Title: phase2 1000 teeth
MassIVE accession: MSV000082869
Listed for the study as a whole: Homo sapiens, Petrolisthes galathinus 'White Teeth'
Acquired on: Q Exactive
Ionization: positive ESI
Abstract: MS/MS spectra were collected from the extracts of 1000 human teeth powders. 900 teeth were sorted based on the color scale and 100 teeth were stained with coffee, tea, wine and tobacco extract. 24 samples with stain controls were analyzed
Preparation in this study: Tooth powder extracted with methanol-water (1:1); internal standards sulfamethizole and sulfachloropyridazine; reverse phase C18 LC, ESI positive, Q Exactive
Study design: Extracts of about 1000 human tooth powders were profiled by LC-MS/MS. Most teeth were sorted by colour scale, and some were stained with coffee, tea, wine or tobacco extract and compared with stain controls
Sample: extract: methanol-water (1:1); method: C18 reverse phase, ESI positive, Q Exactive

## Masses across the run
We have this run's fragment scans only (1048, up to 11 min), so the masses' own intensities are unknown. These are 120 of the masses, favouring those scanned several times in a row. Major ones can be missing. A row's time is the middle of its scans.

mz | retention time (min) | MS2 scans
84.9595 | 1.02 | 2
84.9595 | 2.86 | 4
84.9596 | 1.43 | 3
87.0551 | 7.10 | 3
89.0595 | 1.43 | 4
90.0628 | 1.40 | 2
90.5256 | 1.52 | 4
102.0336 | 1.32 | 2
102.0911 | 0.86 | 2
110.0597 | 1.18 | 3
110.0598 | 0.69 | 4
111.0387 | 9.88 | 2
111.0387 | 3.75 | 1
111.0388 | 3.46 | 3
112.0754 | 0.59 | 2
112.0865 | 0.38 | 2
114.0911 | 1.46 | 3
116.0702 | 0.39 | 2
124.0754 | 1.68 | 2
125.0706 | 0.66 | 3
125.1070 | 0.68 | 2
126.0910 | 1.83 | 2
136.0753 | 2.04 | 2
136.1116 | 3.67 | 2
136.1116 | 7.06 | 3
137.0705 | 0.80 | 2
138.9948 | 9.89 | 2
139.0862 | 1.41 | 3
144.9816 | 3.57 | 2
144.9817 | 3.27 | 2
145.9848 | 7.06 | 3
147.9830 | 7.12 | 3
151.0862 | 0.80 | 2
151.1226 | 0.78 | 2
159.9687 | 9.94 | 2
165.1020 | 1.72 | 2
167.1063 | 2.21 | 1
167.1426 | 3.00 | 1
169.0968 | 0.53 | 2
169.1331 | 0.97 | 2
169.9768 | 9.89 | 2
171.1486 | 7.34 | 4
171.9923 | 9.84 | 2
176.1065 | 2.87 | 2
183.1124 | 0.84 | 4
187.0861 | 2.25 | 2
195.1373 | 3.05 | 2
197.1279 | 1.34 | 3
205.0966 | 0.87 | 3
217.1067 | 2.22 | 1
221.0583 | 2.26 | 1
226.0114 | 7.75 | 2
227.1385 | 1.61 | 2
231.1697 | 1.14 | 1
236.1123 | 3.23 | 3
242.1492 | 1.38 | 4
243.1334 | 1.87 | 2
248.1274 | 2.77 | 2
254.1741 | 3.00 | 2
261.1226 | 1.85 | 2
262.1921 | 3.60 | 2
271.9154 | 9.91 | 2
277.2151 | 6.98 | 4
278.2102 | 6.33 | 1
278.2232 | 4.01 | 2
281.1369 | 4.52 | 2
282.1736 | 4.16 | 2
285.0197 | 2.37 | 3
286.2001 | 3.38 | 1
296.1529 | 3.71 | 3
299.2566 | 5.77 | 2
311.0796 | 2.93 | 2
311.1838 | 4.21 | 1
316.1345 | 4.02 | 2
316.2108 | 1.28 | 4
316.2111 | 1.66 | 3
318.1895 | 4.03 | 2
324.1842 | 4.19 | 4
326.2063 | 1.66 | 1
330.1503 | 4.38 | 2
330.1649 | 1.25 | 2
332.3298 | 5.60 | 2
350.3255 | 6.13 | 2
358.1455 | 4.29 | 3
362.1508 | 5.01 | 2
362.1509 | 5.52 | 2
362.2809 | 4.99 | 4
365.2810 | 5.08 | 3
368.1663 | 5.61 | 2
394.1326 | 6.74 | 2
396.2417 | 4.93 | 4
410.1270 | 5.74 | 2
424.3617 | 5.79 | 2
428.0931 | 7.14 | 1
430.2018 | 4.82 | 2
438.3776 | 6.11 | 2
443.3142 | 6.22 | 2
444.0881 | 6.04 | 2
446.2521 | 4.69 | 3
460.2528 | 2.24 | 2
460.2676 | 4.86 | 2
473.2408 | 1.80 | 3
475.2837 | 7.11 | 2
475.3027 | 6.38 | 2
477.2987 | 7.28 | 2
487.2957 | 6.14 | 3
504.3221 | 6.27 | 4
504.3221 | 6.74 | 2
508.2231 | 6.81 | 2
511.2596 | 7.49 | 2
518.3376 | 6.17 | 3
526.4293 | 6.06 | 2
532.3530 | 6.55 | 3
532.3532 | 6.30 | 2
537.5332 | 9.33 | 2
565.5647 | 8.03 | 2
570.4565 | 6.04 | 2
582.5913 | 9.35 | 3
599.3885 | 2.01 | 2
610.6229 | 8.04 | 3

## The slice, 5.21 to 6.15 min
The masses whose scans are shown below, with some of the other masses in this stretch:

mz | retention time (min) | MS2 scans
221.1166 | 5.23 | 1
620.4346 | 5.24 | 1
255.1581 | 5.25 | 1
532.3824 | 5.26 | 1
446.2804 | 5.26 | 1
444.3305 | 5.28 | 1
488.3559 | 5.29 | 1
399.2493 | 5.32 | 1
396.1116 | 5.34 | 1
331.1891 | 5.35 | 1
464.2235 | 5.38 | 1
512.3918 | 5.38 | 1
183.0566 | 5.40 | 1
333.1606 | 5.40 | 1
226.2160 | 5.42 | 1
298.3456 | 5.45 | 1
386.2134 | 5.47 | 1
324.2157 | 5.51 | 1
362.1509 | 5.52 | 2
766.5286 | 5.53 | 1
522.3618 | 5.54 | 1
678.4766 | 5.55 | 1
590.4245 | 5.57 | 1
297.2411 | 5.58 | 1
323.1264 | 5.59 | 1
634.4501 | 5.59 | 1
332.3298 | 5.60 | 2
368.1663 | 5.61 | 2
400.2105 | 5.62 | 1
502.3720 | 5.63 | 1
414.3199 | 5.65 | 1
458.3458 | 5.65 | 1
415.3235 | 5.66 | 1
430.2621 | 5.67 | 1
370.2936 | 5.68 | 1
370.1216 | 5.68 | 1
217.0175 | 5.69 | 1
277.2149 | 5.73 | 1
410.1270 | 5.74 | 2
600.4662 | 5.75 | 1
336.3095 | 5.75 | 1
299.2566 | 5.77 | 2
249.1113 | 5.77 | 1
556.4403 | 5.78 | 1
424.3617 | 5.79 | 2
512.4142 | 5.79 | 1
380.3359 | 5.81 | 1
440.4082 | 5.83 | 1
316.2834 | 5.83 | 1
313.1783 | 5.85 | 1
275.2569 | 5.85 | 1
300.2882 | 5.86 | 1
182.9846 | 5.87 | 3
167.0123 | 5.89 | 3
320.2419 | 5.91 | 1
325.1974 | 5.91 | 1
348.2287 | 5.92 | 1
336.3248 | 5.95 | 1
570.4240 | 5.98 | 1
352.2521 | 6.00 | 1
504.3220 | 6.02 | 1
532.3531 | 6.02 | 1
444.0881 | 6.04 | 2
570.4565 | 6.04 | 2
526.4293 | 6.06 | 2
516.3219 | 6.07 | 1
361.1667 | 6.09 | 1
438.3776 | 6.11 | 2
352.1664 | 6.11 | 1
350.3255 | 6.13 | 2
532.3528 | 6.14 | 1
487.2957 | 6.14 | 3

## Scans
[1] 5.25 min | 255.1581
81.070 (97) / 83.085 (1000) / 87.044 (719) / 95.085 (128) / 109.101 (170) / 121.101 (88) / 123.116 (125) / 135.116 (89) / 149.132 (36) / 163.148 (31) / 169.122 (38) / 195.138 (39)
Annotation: Likely formula C14H22O4 ([M+H]+, ion C14H23O4+). Estimated probability 0.86.
Chance of each structure for C14H22O4 [M+H]+:
  6-(2-methylprop-2-enoyloxy)hexyl 2-methylprop-2-enoate, C=C(C)C(=O)OCCCCCCOC(=O)C(=C)C, p=0.47
  6-but-2-enoyloxyhexyl but-2-enoate, CC=CC(=O)OCCCCCCOC(=O)C=CC, p=0.13
  C=C(C)C(=O)OCCC(C)CCOC(=O)C(=C)C, p=0.04
  other, p=0.36
Annotated peaks:
  81.070: C6H9+
  83.085: C6H11+
  87.044: C4H7O2+
  95.085: C7H11+
  109.101: C8H13+
  121.101: C9H13+
  123.116: C9H15+
  135.116: C10H15+

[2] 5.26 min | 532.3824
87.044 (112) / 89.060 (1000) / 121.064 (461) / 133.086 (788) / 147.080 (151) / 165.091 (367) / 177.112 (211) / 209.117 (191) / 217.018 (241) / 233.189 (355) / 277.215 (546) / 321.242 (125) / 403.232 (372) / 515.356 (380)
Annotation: [M+NH4]+ of C28H50O8, probably CC(C)(C)CC(C)(C)c1ccc(OCCOCCOCCOCCOCCOCCOCCO)cc1. Estimated probability 0.74. Likely class: Benzene and substituted derivatives.
Chance of each structure for C28H50O8 [M+NH4]+:
  CC(C)(C)CC(C)(C)c1ccc(OCCOCCOCCOCCOCCOCCOCCO)cc1, p=0.74
  other, p=0.26
Annotated peaks:
  87.044: C4H7O2+
  121.064: C8H9O+
  147.080: C10H11O+
  165.091: C10H13O2+
  209.117: C12H17O3+
  233.189: C16H25O+ from *CCOc1ccc(C(C)(C)CC(C)(C)C)cc1
  277.215: C18H29O2+ from *CCOCCOc1ccc(C(C)(C)CC(C)(C)C)cc1
  403.232: C20H35O8+ from *c1ccc(OCCOCCOCCOCCOCCOCCOCCO)cc1
  515.356: C28H51O8+

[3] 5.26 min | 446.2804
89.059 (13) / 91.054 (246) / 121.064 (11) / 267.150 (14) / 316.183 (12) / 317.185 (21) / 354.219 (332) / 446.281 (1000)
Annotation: [M]+ of C27H41ClNO2; best candidate, uncertain: Strepthonium A, CC(C)(C)CC(C)(C)c1ccc(OCCOCC[N+](C)(C)Cc2ccccc2)c(Cl)c1. Estimated probability 0.64. Likely class: Benzene and substituted derivatives.
Chance of each structure for C27H41ClNO2 [M]+:
  Strepthonium A, CC(C)(C)CC(C)(C)c1ccc(OCCOCC[N+](C)(C)Cc2ccccc2)c(Cl)c1, p=0.64
  other, p=0.36
Annotated peaks:
  91.054: C7H7+
  267.150: C16H24ClO+
  354.219: C20H33ClNO2+
  446.281: C27H41ClNO2+ (precursor)

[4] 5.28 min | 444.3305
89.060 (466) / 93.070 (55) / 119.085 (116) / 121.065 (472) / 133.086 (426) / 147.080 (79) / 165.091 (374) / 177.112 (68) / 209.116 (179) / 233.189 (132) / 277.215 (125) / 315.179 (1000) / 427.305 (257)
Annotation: [M+NH4]+ of C24H42O6, probably CC(C)(C)CC(C)(C)c1ccc(OCCOCCOCCOCCOCCO)cc1. Estimated probability 0.76. Likely class: Benzene and substituted derivatives.
Chance of each structure for C24H42O6 [M+NH4]+:
  CC(C)(C)CC(C)(C)c1ccc(OCCOCCOCCOCCOCCO)cc1, p=0.76
  other, p=0.24
Annotated peaks:
  93.070: C7H9+
  119.085: C9H11+
  121.065: C8H9O+
  147.080: C10H11O+
  165.091: C10H13O2+
  209.116: C12H17O3+
  233.189: C16H25O+ from *CCOc1ccc(C(C)(C)CC(C)(C)C)cc1
  315.179: C16H27O6+ from *c1ccc(OCCOCCOCCOCCOCCO)cc1
  427.305: C24H43O6+

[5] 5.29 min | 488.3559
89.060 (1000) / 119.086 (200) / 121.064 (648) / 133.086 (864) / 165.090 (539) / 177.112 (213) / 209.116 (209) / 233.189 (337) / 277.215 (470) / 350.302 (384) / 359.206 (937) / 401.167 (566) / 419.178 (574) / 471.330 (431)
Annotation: [M+NH4]+ of C26H46O7, probably CC(C)(C)CC(C)(C)c1ccc(OCCOCCOCCOCCOCCOCCO)cc1. Estimated probability 0.73.
Chance of each structure for C26H46O7 [M+NH4]+:
  CC(C)(C)CC(C)(C)c1ccc(OCCOCCOCCOCCOCCOCCO)cc1, p=0.73
  other, p=0.27
Annotated peaks:
  119.086: C9H11+
  121.064: C8H9O+
  165.090: C10H13O2+
  209.116: C12H17O3+
  233.189: C16H25O+ from *CCOc1ccc(C(C)(C)CC(C)(C)C)cc1
  359.206: C18H31O7+ from *c1ccc(OCCOCCOCCOCCOCCOCCO)cc1
  471.330: C26H47O7+

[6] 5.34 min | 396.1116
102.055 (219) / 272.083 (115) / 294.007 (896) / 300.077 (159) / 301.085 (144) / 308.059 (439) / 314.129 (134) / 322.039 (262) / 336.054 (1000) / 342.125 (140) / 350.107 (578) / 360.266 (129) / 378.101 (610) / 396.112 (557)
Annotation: Neutral losses: H2O to 378.101, CH2O2 to 350.107. Fragments with one fitting formula: 102.055 C4H8NO2+. Tentative formulas, best first: C18H20ClFN3O4+ 0.45; C20H24Cl2NO3+ 0.44; C19H24ClNO4P+ 0.11. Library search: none.

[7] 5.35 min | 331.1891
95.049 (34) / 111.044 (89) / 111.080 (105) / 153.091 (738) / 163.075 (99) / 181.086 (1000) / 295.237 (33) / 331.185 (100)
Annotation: Composition C20H27O4+; not identified further. Estimated probability 0.99.
Annotated peaks:
  111.044: C6H7O2+
  111.080: C7H11O+
  153.091: C9H13O2+
  163.075: C10H11O2+
  181.086: C10H13O3+

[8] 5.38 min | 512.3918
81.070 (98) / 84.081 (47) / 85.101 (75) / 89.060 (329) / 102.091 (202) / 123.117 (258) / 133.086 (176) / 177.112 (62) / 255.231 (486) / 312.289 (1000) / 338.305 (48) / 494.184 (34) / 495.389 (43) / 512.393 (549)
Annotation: Best ion formula, uncertain: C29H54NO6+. A better scan would help confirm this. Estimated probability 0.73.
Chance of each structure for C29H53NO6 [M+H]+:
  CCCCCCCCCCCCCC(=O)OCCN1C(C)(C)CC(OC(=O)CCC(=O)O)CC1(C)C (in silico), p=0.11
  other, p=0.89
Annotated peaks:
  81.070: C6H9+
  84.081: C5H10N+
  85.101: C6H13+
  102.091: C5H12NO+
  123.117: C9H15+
  255.231: C16H31O2+
  312.289: C19H38NO2+
  338.305: C21H40NO2+
  512.393: C29H54NO6+ (precursor)

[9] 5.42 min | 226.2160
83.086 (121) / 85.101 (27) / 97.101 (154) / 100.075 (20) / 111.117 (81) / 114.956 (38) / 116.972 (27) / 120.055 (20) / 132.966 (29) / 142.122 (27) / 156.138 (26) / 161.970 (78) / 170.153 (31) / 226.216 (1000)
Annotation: Composition C14H28NO+; not identified further. Estimated probability 0.96.
Annotated peaks:
  83.086: C6H11+
  85.101: C6H13+
  97.101: C7H13+
  100.075: C5H10NO+
  111.117: C8H15+
  142.122: C8H16NO+
  156.138: C9H18NO+
  170.153: C10H20NO+
  226.216: C14H28NO+ (precursor)

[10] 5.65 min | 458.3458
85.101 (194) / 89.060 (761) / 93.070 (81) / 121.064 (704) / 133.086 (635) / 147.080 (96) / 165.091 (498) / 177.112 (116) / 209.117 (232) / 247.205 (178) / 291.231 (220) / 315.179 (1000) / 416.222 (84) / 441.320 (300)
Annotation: Likely formula C25H44O6 ([M+NH4]+, ion C25H48NO6+). Estimated probability 1.00. Likely class: Benzene and substituted derivatives.
Chance of each structure for C25H44O6 [M+NH4]+:
  CCCCCCC(C)(C)c1ccc(OCCOCCOCCOCCOCCO)cc1, p=0.28
  CCCCCCCCCc1ccc(OCCOCCOCCOCCOCCO)cc1, p=0.14
  other, p=0.58
Annotated peaks:
  85.101: C6H13+
  93.070: C7H9+
  121.064: C8H9O+
  147.080: C10H11O+
  165.091: C10H13O2+
  209.117: C12H17O3+
  247.205: C17H27O+
  315.179: C16H27O6+
  441.320: C25H45O6+

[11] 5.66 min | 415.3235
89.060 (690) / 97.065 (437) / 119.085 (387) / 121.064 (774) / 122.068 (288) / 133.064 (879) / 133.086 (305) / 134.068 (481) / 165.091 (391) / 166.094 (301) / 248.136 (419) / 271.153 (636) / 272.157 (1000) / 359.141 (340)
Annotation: Best ion formula, uncertain: C23H44NO5+. What was isolated is the M+1 isotope of that ion. Estimated probability 0.87.

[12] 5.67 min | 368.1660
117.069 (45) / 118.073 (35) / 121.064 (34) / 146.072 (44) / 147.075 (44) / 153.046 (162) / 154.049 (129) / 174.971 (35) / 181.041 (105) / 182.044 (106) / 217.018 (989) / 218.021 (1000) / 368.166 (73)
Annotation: Best ion formula, uncertain: C22H26NO2S+. A better scan would help confirm this. Some main peaks are unassigned, so the spectrum may be mixed.

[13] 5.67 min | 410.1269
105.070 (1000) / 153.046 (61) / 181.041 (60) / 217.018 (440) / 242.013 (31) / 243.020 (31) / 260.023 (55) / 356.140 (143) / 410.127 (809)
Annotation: Likely formula C21H25Cl2NO3 ([M+H]+, ion C21H26Cl2NO3+). Estimated probability 0.87.
Annotated peaks:
  105.070: C8H9+
  153.046: C9H10Cl+
  181.041: C10H10ClO+
  217.018: C10H11Cl2O+
  260.023: C11H12Cl2NO2+
  356.140: C21H23ClNO2+
  410.127: C21H26Cl2NO3+ (precursor)

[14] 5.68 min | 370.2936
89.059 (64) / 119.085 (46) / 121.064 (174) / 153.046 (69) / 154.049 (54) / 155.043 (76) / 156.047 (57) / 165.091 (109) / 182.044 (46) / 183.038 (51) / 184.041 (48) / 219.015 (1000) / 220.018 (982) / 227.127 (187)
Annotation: Composition C21H40NO4+; not identified further. A better scan would help confirm this. Some main peaks are unassigned, so the spectrum may be mixed.

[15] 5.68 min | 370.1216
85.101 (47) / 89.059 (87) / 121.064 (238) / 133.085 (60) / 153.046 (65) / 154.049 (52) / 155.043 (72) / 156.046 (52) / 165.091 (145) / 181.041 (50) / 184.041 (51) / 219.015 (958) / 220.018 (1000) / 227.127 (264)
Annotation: Fragments with one fitting formula: 121.064 C8H9O+, 89.059 C4H9O2+. No confident formula. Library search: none.

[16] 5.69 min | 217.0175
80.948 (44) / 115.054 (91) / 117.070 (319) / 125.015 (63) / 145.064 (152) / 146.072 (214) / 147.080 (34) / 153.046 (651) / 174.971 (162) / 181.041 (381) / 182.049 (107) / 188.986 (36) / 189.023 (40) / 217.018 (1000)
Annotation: Best ion formula, uncertain: C10H11Cl2O+. Estimated probability 0.51.
Annotated peaks:
  115.054: C9H7+
  117.070: C9H9+
  125.015: C7H6Cl+
  147.080: C10H11O+
  153.046: C9H10Cl+
  174.971: C7H5Cl2O+
  181.041: C10H10ClO+
  182.049: C10H11ClO+•
  188.986: C8H7Cl2O+
  189.023: C9H11Cl2+
  217.018: C10H11Cl2O+ (precursor)

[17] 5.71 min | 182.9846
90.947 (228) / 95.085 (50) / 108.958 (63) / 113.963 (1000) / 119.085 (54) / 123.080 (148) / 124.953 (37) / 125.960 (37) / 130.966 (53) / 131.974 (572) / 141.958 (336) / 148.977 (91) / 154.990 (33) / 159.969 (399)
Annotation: Reads as inorganic or metal-containing ion. Estimated probability 0.80.

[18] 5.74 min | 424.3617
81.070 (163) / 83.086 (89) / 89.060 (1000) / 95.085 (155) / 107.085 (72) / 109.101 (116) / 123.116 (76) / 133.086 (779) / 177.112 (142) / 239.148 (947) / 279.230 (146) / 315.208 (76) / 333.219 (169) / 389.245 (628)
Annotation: [M+NH4]+ of C22H46O6; probably Laureth-5, CCCCCCCCCCCCOCCOCCOCCOCCOCCO or a near isomer. Estimated probability 0.79. Likely class: Organooxygen compounds.
Annotated peaks:
  81.070: C6H9+
  83.086: C6H11+
  95.085: C7H11+
  107.085: C8H11+
  109.101: C8H13+
  123.116: C9H15+
  239.148: C10H23O6+

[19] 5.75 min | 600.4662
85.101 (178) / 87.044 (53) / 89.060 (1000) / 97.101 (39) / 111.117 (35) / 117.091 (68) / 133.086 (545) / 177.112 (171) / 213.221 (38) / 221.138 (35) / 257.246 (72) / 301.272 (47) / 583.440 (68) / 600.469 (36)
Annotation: Tentatively CCCCCCCCCCOCC(C)OCC(C)OCCOCCOCCOCCOCCOCCOCCO or a related isomer (C30H62O10, [M+NH4]+). Estimated probability 0.50. Likely class: Organooxygen compounds.
Annotated peaks:
  85.101: C6H13+
  87.044: C4H7O2+
  89.060: C4H9O2+
  117.091: C6H13O2+
  133.086: C6H13O3+
  177.112: C8H17O4+
  257.246: C16H33O2+
  301.272: C18H37O3+
  583.440: C30H63O10+
  600.469: C30H66NO10+ (precursor)

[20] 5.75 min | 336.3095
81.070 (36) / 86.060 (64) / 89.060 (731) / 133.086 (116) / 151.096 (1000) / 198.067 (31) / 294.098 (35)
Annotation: [M+NH4]+ of C18H38O4; probably Triethylene Glycol Monododecyl Ether, CCCCCCCCCCCCOCCOCCOCCO or a near isomer. Estimated probability 0.76. Likely class: Organooxygen compounds.
Annotated peaks:
  151.096: C6H15O4+

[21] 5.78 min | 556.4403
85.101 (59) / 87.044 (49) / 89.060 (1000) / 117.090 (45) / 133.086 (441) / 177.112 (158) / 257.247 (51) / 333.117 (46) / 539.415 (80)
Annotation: Tentatively Octaethylene glycol monododecyl ether, CCCCCCCCCCCCOCCOCCOCCOCCOCCOCCOCCOCCO or a related isomer (C28H58O9, [M+NH4]+). Estimated probability 0.57. Likely class: Organooxygen compounds.
Annotated peaks:
  85.101: C6H13+
  87.044: C4H7O2+
  89.060: C4H9O2+
  117.090: C6H13O2+
  133.086: C6H13O3+
  177.112: C8H17O4+
  257.247: C16H33O2+
  539.415: C28H59O9+

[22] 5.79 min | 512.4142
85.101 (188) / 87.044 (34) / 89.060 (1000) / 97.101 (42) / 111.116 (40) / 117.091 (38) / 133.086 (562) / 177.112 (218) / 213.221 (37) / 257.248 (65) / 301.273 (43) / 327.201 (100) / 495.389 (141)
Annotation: [M+NH4]+ of C26H54O8; probably Dodecylheptaglycol, CCCCCCCCCCCCOCCOCCOCCOCCOCCOCCOCCO or a near isomer. Estimated probability 0.70. Likely class: Organooxygen compounds.
Annotated peaks:
  85.101: C6H13+
  89.060: C4H9O2+
  97.101: C7H13+
  111.116: C8H15+
  133.086: C6H13O3+
  177.112: C8H17O4+
  257.248: C16H33O2+
  327.201: C14H31O8+
  495.389: C26H55O8+

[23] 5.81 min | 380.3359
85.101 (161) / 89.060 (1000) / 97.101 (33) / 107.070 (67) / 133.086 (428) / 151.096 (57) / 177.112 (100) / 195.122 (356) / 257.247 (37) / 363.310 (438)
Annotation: [M+NH4]+ of C20H42O5; probably 3,6,9,12-Tetraoxatetracosan-1-ol, CCCCCCCCCCCCOCCOCCOCCOCCO or a near isomer. Estimated probability 0.83. Likely class: Organooxygen compounds.
Annotated peaks:
  85.101: C6H13+
  107.070: C4H11O3+
  151.096: C6H15O4+
  195.122: C8H19O5+
  363.310: C20H43O5+

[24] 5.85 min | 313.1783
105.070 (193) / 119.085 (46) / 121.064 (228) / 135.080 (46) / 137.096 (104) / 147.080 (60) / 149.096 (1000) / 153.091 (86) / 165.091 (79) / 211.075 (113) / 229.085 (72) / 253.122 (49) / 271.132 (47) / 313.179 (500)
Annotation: Best ion formula, uncertain: C20H25O3+. Estimated probability 0.75.
Annotated peaks:
  105.070: C8H9+
  119.085: C9H11+
  121.064: C8H9O+
  135.080: C9H11O+
  137.096: C9H13O+
  147.080: C10H11O+
  149.096: C10H13O+
  153.091: C9H13O2+
  165.091: C10H13O2+
  211.075: C14H11O2+
  229.085: C14H13O3+
  253.122: C17H17O2+
  271.132: C17H19O3+
  313.179: C20H25O3+ (precursor)

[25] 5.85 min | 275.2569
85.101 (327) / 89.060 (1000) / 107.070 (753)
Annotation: [M+H]+ of C16H34O3; probably 2-(2-dodecoxyethoxy)ethanol, CCCCCCCCCCCCOCCOCCO or a near isomer. Estimated probability 0.76. Likely class: Organooxygen compounds.
Annotated peaks:
  85.101: C6H13+
  107.070: C4H11O3+

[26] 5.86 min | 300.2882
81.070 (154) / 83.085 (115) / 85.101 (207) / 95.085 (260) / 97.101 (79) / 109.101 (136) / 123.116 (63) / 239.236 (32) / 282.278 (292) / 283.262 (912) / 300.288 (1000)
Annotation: [M+H]+ of C18H37NO2; probably Palmitoylethanolamide, CCCCCCCCCCCCCCCC(=O)NCCO or a near isomer. Estimated probability 0.76. Likely class: Organonitrogen compounds.
Annotated peaks:
  81.070: C6H9+
  83.085: C6H11+
  85.101: C6H13+
  95.085: C7H11+
  97.101: C7H13+
  109.101: C8H13+
  123.116: C9H15+
  282.278: C18H36NO+
  283.262: C18H35O2+
  300.288: C18H38NO2+ (precursor)

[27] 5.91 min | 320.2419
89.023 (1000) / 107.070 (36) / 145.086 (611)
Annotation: Composition C16H34NO5+; not identified further. Estimated probability 0.99.
Annotated peaks:
  89.023: C3H5O3+
  145.086: C7H13O3+

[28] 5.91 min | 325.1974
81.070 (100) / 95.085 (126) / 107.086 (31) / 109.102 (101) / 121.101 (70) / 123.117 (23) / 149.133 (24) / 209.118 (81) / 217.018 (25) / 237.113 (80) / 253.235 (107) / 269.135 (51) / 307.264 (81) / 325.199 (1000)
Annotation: Best ion formula, uncertain: C16H30NaO5+. Estimated probability 0.75.
Annotated peaks:
  81.070: C6H9+
  95.085: C7H11+
  107.086: C8H11+
  109.102: C8H13+
  121.101: C9H13+
  123.117: C9H15+
  149.133: C11H17+
  269.135: C12H22NaO5+
  325.199: C16H30NaO5+ (precursor)

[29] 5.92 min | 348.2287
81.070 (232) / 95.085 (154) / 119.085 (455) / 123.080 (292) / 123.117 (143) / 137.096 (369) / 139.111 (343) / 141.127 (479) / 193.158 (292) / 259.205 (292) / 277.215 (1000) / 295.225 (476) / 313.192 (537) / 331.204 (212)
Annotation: Neutral losses: H2O + NH3 to 313.192. Fragments with one fitting formula: 139.111 C9H15O+, 137.096 C9H13O+, 123.117 C9H15+, 123.080 C8H11O+, 119.085 C9H11+, 95.085 C7H11+, 81.070 C6H9+. Tentative formulas, best first: C19H30N3O3+ 0.35. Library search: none.

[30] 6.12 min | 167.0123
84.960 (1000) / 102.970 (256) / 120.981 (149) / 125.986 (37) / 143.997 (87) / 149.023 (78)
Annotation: Reads as inorganic or metal-containing ion. Estimated probability 0.80.

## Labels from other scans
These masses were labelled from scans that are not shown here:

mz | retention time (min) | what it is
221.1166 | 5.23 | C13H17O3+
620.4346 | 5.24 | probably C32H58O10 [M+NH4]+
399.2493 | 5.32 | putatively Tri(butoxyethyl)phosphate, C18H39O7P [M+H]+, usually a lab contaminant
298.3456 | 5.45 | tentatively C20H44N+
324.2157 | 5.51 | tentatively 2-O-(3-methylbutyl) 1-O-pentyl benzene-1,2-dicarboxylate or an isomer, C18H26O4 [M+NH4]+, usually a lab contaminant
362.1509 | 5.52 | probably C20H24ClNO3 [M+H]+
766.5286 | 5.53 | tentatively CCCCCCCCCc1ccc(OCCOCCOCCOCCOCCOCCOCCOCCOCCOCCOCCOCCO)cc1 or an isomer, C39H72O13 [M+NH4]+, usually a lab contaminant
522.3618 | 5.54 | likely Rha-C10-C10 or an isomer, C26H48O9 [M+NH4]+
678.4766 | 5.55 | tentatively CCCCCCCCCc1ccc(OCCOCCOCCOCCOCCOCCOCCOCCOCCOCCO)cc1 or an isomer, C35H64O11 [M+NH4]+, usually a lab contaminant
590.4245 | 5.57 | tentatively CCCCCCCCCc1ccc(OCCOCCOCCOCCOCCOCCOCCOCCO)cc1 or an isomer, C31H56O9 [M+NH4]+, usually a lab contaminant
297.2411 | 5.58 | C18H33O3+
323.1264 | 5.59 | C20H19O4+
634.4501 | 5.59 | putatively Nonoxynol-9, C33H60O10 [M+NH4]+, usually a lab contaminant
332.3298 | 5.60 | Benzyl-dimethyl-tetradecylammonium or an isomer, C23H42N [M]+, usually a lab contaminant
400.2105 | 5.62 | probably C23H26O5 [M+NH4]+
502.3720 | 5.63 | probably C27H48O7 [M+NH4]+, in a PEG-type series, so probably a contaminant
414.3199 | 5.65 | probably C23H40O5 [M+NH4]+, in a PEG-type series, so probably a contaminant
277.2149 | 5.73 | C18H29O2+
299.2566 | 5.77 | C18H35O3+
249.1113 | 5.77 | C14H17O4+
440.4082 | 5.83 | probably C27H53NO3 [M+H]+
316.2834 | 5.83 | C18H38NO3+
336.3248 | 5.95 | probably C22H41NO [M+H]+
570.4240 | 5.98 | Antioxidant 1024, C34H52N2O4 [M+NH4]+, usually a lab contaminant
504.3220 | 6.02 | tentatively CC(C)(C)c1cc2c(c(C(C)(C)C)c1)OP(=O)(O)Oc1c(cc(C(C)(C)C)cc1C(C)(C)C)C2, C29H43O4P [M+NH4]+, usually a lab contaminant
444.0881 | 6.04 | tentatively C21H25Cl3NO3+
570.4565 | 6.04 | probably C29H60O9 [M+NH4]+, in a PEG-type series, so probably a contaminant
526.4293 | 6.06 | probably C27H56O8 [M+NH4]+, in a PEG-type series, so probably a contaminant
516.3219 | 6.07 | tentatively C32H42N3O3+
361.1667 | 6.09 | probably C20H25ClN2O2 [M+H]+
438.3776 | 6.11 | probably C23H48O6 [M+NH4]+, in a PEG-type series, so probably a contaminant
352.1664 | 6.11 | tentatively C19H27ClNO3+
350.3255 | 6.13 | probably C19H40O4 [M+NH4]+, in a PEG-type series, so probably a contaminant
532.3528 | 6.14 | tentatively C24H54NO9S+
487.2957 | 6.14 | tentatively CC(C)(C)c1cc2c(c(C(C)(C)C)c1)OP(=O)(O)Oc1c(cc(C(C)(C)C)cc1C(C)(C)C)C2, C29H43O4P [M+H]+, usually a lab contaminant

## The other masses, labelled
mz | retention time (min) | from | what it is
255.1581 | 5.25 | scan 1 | probably C14H22O4 [M+H]+
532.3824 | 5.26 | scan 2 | likely CC(C)(C)CC(C)(C)c1ccc(OCCOCCOCCOCCOCCOCCOCCO)cc1, C28H50O8 [M+NH4]+, usually a lab contaminant
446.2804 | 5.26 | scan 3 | tentatively Strepthonium A, C27H41ClNO2 [M]+
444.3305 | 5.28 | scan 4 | likely CC(C)(C)CC(C)(C)c1ccc(OCCOCCOCCOCCOCCO)cc1, C24H42O6 [M+NH4]+, usually a lab contaminant
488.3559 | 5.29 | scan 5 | likely CC(C)(C)CC(C)(C)c1ccc(OCCOCCOCCOCCOCCOCCO)cc1, C26H46O7 [M+NH4]+, usually a lab contaminant
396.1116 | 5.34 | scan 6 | unknown
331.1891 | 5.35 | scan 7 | C20H27O4+
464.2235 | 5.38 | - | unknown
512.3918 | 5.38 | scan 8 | tentatively C29H54NO6+
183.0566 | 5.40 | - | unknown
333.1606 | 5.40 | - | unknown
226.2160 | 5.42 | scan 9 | C14H28NO+
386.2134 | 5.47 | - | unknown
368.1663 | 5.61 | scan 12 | tentatively C22H26NO2S+ (the spectrum may be mixed)
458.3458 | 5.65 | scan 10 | probably C25H44O6 [M+NH4]+, in a PEG-type series, so probably a contaminant
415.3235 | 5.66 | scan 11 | perhaps an isotope peak of C23H44NO5+
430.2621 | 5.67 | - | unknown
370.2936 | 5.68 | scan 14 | probably C21H40NO4+ (the spectrum may be mixed), in a PEG-type series, so probably a contaminant
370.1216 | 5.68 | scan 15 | unknown
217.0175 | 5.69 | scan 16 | tentatively C10H11Cl2O+
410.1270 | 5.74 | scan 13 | probably C21H25Cl2NO3 [M+H]+
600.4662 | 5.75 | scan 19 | tentatively CCCCCCCCCCOCC(C)OCC(C)OCCOCCOCCOCCOCCOCCOCCO or an isomer, C30H62O10 [M+NH4]+, usually a lab contaminant
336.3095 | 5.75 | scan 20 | likely Triethylene Glycol Monododecyl Ether or an isomer, C18H38O4 [M+NH4]+, usually a lab contaminant
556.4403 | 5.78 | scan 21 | tentatively Octaethylene glycol monododecyl ether or an isomer, C28H58O9 [M+NH4]+, usually a lab contaminant
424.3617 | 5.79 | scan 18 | likely Laureth-5 or an isomer, C22H46O6 [M+NH4]+, usually a lab contaminant
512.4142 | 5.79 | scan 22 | likely Dodecylheptaglycol or an isomer, C26H54O8 [M+NH4]+, usually a lab contaminant
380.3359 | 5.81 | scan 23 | likely 3,6,9,12-Tetraoxatetracosan-1-ol or an isomer, C20H42O5 [M+NH4]+, usually a lab contaminant
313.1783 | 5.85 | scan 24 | tentatively C20H25O3+
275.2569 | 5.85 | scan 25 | likely 2-(2-dodecoxyethoxy)ethanol or an isomer, C16H34O3 [M+H]+, usually a lab contaminant
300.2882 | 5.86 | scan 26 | likely Palmitoylethanolamide or an isomer, C18H37NO2 [M+H]+
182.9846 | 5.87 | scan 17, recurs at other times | probably an inorganic or metal-containing ion (perhaps background, or a peak's tail)
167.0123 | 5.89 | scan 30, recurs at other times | probably an inorganic or metal-containing ion (perhaps background, or a peak's tail)
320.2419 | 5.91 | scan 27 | C16H34NO5+
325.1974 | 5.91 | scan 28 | tentatively C16H30NaO5+
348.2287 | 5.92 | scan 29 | unknown
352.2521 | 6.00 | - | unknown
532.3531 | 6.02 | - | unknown